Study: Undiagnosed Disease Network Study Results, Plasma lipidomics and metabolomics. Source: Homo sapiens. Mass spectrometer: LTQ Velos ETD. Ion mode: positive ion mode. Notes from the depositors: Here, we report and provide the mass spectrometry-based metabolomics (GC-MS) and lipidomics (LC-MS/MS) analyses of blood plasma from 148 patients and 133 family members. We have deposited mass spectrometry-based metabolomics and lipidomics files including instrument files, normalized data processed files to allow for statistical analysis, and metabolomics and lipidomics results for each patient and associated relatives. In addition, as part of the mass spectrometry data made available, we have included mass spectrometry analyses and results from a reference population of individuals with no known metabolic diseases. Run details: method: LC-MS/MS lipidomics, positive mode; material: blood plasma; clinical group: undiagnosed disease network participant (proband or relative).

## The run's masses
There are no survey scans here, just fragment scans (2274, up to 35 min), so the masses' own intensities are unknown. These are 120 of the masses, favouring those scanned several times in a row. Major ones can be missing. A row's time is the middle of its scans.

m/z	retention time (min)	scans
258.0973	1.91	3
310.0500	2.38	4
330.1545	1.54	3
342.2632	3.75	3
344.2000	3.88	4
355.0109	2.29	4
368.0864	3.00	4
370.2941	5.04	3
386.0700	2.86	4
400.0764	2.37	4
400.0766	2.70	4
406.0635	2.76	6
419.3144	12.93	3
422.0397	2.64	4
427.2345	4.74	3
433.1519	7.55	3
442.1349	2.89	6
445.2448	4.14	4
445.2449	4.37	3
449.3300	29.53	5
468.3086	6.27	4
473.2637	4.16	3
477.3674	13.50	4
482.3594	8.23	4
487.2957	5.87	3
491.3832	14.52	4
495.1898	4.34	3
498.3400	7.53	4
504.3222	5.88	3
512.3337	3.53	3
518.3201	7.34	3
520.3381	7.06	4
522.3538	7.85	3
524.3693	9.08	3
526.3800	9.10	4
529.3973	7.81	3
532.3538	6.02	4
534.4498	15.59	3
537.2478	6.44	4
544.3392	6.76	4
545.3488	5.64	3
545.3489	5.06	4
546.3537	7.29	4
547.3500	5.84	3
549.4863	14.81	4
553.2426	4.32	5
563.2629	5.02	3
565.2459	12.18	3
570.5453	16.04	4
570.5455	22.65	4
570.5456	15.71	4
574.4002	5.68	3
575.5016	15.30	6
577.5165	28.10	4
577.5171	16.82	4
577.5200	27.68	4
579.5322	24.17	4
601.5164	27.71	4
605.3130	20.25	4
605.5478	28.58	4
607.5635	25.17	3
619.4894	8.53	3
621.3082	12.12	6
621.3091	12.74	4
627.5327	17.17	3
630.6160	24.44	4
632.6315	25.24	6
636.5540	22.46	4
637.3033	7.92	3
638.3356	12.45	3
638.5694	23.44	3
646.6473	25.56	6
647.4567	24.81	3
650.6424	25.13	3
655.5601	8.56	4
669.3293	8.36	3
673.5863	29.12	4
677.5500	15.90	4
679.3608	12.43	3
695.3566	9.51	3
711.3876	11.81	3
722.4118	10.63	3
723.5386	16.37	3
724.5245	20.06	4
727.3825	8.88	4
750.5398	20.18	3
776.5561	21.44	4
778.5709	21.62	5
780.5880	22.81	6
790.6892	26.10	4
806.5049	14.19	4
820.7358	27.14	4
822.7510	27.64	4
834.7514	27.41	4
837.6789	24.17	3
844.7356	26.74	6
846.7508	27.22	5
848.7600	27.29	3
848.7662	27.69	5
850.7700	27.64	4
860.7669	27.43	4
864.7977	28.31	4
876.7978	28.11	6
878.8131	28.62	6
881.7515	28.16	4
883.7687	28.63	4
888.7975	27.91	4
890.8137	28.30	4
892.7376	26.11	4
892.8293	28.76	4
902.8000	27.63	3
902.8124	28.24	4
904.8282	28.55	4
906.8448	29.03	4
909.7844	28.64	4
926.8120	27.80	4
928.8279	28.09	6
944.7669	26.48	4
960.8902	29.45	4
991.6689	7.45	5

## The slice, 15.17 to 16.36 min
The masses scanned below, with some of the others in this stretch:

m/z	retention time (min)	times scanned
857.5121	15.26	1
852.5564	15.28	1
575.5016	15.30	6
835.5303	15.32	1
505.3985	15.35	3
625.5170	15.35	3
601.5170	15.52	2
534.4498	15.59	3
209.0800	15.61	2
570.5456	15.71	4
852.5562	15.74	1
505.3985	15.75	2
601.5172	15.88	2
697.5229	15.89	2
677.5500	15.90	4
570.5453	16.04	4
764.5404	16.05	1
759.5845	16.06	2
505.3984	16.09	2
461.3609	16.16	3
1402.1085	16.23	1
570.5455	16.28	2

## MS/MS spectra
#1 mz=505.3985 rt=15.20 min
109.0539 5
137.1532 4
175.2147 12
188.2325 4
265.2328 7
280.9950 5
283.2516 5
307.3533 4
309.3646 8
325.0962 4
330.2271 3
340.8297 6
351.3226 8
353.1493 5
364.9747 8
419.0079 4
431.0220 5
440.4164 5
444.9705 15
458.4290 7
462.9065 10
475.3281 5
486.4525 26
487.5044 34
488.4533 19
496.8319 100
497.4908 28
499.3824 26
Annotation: Ion formula probably C30H53N2O4+. A better scan would help confirm this. Some main peaks are unassigned, so the spectrum may be mixed.

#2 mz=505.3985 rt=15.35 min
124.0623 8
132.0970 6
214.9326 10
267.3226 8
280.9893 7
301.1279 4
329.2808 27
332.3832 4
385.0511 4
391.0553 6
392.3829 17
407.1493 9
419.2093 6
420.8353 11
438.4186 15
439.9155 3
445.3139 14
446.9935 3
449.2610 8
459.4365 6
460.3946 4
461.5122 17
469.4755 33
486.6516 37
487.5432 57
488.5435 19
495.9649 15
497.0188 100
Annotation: Ion formula probably C30H53N2O4+. A better scan would help confirm this. Some main peaks are unassigned, so the spectrum may be mixed.

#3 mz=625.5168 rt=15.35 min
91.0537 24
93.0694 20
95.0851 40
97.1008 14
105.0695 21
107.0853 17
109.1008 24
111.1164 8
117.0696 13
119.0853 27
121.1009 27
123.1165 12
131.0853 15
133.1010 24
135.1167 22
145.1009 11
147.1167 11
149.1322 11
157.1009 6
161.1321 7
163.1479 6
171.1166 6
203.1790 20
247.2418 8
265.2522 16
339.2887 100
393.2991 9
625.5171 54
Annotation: Ion C41H69O4+, likely [M+H-H2O]+ of C41H70O5; structure open. (p = 0.98). Class: Glycerolipids.
Fragment ions:
- 625.5171: C41H69O4+ precursor
- 393.2991: C24H41O4+
- 339.2887: C21H39O3+
- 265.2522: C18H33O+
- 247.2418: C18H31+
- 203.1790: C15H23+
- 171.1166: C13H15+
- 163.1479: C12H19+
- 161.1321: C12H17+
- 157.1009: C12H13+
- 149.1322: C11H17+
- 147.1167: C11H15+
- 145.1009: C11H13+
- 135.1167: C10H15+
- 133.1010: C10H13+
- 131.0853: C10H11+
- 123.1165: C9H15+
- 121.1009: C9H13+
- 119.0853: C9H11+
- 117.0696: C9H9+
- 111.1164: C8H15+
- 109.1008: C8H13+
- 107.0853: C8H11+
- 105.0695: C8H9+
- 97.1008: C7H13+
- 95.0851: C7H11+
- 93.0694: C7H9+
- 91.0537: C7H7+

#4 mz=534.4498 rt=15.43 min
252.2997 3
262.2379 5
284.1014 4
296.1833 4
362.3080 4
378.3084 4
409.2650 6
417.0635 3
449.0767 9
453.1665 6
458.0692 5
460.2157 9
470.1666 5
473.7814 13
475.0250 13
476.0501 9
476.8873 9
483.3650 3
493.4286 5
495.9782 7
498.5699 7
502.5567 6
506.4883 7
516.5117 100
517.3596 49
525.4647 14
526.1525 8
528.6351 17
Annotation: Ion formula probably C33H60NO4+. A better scan would help confirm this. Some main peaks are unassigned, so the spectrum may be mixed.

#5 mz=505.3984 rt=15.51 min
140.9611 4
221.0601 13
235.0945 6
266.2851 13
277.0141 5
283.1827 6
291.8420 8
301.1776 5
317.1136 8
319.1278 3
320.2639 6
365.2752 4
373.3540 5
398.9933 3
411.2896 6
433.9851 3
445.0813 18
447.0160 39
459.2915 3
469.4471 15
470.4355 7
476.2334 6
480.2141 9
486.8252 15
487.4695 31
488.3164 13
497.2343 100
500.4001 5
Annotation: Ion formula probably C30H53N2O4+. A better scan would help confirm this. Some main peaks are unassigned, so the spectrum may be mixed.

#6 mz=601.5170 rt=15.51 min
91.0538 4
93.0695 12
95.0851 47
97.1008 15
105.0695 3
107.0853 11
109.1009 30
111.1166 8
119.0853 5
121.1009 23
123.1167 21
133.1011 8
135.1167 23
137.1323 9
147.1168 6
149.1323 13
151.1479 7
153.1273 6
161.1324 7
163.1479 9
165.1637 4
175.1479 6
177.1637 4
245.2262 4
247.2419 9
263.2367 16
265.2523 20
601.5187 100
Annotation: Ion C39H69O4+, likely [M+H-H2O]+ of C39H70O5; structure open. (p = 0.84).
Fragment ions:
- 601.5187: C39H69O4+ precursor
- 265.2523: C18H33O+
- 263.2367: C18H31O+
- 247.2419: C18H31+
- 245.2262: C18H29+
- 177.1637: C13H21+
- 175.1479: C13H19+
- 165.1637: C12H21+
- 163.1479: C12H19+
- 161.1324: C12H17+
- 153.1273: C10H17O+
- 151.1479: C11H19+
- 149.1323: C11H17+
- 147.1168: C11H15+
- 137.1323: C10H17+
- 135.1167: C10H15+
- 133.1011: C10H13+
- 123.1167: C9H15+
- 121.1009: C9H13+
- 119.0853: C9H11+
- 111.1166: C8H15+
- 109.1009: C8H13+
- 107.0853: C8H11+
- 105.0695: C8H9+
- 97.1008: C7H13+
- 95.0851: C7H11+
- 93.0695: C7H9+
- 91.0538: C7H7+

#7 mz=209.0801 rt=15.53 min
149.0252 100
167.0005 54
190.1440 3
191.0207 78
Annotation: Ion formula probably C11H13O4+. A better scan would help confirm this. Some main peaks are unassigned, so the spectrum may be mixed.

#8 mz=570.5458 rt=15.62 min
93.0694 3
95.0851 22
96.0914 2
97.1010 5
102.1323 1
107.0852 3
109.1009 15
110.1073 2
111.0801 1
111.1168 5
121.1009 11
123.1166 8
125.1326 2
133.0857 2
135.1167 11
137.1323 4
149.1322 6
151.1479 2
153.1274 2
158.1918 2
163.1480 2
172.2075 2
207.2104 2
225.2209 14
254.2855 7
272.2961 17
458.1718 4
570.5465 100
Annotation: Low-mass fragments fit 163.1480 C12H19+, 153.1274 C10H17O+, 151.1479 C11H19+, 149.1322 C11H17+, 137.1323 C10H17+, 135.1167 C10H15+, 133.0857 C6H13O3+, 125.1326 C9H17+, 123.1166 C9H15+, 121.1009 C9H13+, 111.1168 C8H15+, 111.0801 C7H11O+, 109.1009 C8H13+, 107.0852 C8H11+, 97.1010 C7H13+, 95.0851 C7H11+, 93.0694 C7H9+. Formula: undetermined. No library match.

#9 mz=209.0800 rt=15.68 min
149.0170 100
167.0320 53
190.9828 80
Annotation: Ion formula probably C11H13O4+. A better scan would help confirm this. Some main peaks are unassigned, so the spectrum may be mixed.

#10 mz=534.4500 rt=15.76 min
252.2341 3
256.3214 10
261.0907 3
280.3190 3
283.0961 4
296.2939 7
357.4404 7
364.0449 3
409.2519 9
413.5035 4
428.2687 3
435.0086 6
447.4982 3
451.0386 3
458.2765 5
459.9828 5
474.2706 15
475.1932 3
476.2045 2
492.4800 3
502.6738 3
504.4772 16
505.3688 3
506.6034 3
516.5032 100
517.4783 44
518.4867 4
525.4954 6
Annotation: Ion formula probably C33H60NO4+. A better scan would help confirm this. Some main peaks are unassigned, so the spectrum may be mixed.

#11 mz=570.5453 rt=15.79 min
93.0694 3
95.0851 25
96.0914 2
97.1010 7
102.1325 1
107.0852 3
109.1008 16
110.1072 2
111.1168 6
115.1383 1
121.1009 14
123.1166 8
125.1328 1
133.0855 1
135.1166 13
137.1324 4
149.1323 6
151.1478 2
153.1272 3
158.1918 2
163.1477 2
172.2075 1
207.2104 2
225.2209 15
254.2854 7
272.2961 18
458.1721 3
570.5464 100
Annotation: Low-mass fragments fit 163.1477 C12H19+, 153.1272 C10H17O+, 151.1478 C11H19+, 149.1323 C11H17+, 137.1324 C10H17+, 135.1166 C10H15+, 125.1328 C9H17+, 123.1166 C9H15+, 121.1009 C9H13+, 111.1168 C8H15+, 109.1008 C8H13+, 107.0852 C8H11+, 97.1010 C7H13+, 95.0851 C7H11+, 93.0694 C7H9+. Formula: undetermined. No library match.

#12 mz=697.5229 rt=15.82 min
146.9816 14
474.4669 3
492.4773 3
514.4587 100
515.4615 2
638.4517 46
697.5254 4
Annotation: [M+Na]+ of SM 32:1;O2, C37H75N2O6P. (p = 0.97).
Fragment ions:
- 697.5254: C37H75N2NaO6P+ precursor
- 638.4517: C34H66NNaO6P+ (loss of C3H9N)
- 146.9816: C2H5NaO4P+

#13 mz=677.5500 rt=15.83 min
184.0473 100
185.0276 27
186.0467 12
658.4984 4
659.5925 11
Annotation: Likely inorganic or metal-containing ion. A better scan would help confirm this. (p = 0.70)

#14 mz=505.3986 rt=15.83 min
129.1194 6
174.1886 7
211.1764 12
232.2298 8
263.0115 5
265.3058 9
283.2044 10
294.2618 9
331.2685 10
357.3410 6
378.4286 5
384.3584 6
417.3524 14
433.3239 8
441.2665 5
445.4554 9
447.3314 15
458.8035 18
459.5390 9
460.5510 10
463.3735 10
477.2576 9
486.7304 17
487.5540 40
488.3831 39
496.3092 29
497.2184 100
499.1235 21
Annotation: Ion formula probably C30H53N2O4+. A better scan would help confirm this. Some main peaks are unassigned, so the spectrum may be mixed.

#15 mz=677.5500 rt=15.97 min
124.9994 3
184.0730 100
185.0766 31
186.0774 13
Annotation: Likely inorganic or metal-containing ion. A better scan would help confirm this. (p = 0.61)

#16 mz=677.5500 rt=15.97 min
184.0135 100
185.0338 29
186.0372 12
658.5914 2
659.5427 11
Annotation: Likely inorganic or metal-containing ion. A better scan would help confirm this. (p = 0.78)

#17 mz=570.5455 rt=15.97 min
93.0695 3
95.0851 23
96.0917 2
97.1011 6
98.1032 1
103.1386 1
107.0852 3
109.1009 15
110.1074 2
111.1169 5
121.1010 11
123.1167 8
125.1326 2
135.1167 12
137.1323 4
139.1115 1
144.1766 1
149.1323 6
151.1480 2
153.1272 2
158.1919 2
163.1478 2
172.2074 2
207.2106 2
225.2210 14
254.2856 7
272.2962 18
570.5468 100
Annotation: Low-mass fragments fit 163.1478 C12H19+, 153.1272 C10H17O+, 151.1480 C11H19+, 149.1323 C11H17+, 137.1323 C10H17+, 135.1167 C10H15+, 125.1326 C9H17+, 123.1167 C9H15+, 121.1010 C9H13+, 111.1169 C8H15+, 109.1009 C8H13+, 107.0852 C8H11+, 97.1011 C7H13+, 95.0851 C7H11+, 93.0695 C7H9+. Formula: undetermined. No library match.

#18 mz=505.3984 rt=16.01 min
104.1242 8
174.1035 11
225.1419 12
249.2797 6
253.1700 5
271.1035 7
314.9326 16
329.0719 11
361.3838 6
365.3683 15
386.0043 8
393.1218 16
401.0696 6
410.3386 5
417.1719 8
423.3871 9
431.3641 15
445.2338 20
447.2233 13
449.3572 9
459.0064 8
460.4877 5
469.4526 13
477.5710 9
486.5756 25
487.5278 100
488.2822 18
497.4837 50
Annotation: Ion formula probably C30H53N2O4+. A better scan would help confirm this. Some main peaks are unassigned, so the spectrum may be mixed.

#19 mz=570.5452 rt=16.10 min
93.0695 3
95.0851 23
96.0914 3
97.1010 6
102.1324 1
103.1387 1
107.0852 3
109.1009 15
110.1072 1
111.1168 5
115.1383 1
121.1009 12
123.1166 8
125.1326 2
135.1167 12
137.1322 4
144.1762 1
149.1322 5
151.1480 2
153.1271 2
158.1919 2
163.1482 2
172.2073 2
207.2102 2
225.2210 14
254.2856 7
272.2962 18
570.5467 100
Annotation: Low-mass fragments fit 163.1482 C12H19+, 153.1271 C10H17O+, 151.1480 C11H19+, 149.1322 C11H17+, 137.1322 C10H17+, 135.1167 C10H15+, 125.1326 C9H17+, 123.1166 C9H15+, 121.1009 C9H13+, 111.1168 C8H15+, 109.1009 C8H13+, 107.0852 C8H11+, 97.1010 C7H13+, 95.0851 C7H11+, 93.0695 C7H9+. Formula: undetermined. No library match.

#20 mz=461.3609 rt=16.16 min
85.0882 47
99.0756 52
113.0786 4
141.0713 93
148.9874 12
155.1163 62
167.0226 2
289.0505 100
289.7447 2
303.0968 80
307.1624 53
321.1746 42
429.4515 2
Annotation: Ion formula probably C29H49O4+. A better scan would help confirm this. Some main peaks are unassigned, so the spectrum may be mixed.

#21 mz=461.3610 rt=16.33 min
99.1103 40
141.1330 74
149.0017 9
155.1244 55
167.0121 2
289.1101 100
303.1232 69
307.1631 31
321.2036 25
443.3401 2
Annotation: Composition C29H49O4+; not identified further. A better scan would help confirm this. Some main peaks are unassigned, so the spectrum may be mixed.

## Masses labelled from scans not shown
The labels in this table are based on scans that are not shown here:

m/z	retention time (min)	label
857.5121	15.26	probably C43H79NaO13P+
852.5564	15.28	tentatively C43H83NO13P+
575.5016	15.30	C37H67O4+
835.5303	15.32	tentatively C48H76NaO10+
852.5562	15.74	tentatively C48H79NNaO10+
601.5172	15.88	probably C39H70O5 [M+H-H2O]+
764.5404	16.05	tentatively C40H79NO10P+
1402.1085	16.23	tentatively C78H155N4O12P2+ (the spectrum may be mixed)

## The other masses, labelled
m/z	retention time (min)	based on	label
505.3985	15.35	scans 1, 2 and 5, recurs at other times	tentatively C30H53N2O4+ (the spectrum may be mixed) (perhaps background, or a peak's tail)
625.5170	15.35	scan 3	probably C41H70O5 [M+H-H2O]+
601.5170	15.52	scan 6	probably C39H70O5 [M+H-H2O]+
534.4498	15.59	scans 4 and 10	tentatively C33H60NO4+ (the spectrum may be mixed)
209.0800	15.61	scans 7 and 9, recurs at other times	tentatively C11H13O4+ (the spectrum may be mixed) (perhaps background, or a peak's tail)
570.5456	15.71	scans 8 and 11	unknown
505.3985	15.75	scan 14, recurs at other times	tentatively C30H53N2O4+ (the spectrum may be mixed) (perhaps background, or a peak's tail)
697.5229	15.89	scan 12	SM 32:1;O2, C37H75N2O6P [M+Na]+
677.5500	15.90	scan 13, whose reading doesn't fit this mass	unknown
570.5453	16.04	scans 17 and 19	unknown
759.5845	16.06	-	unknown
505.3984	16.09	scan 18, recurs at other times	tentatively C30H53N2O4+ (the spectrum may be mixed) (perhaps background, or a peak's tail)
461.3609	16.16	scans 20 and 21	tentatively C29H49O4+ (the spectrum may be mixed)
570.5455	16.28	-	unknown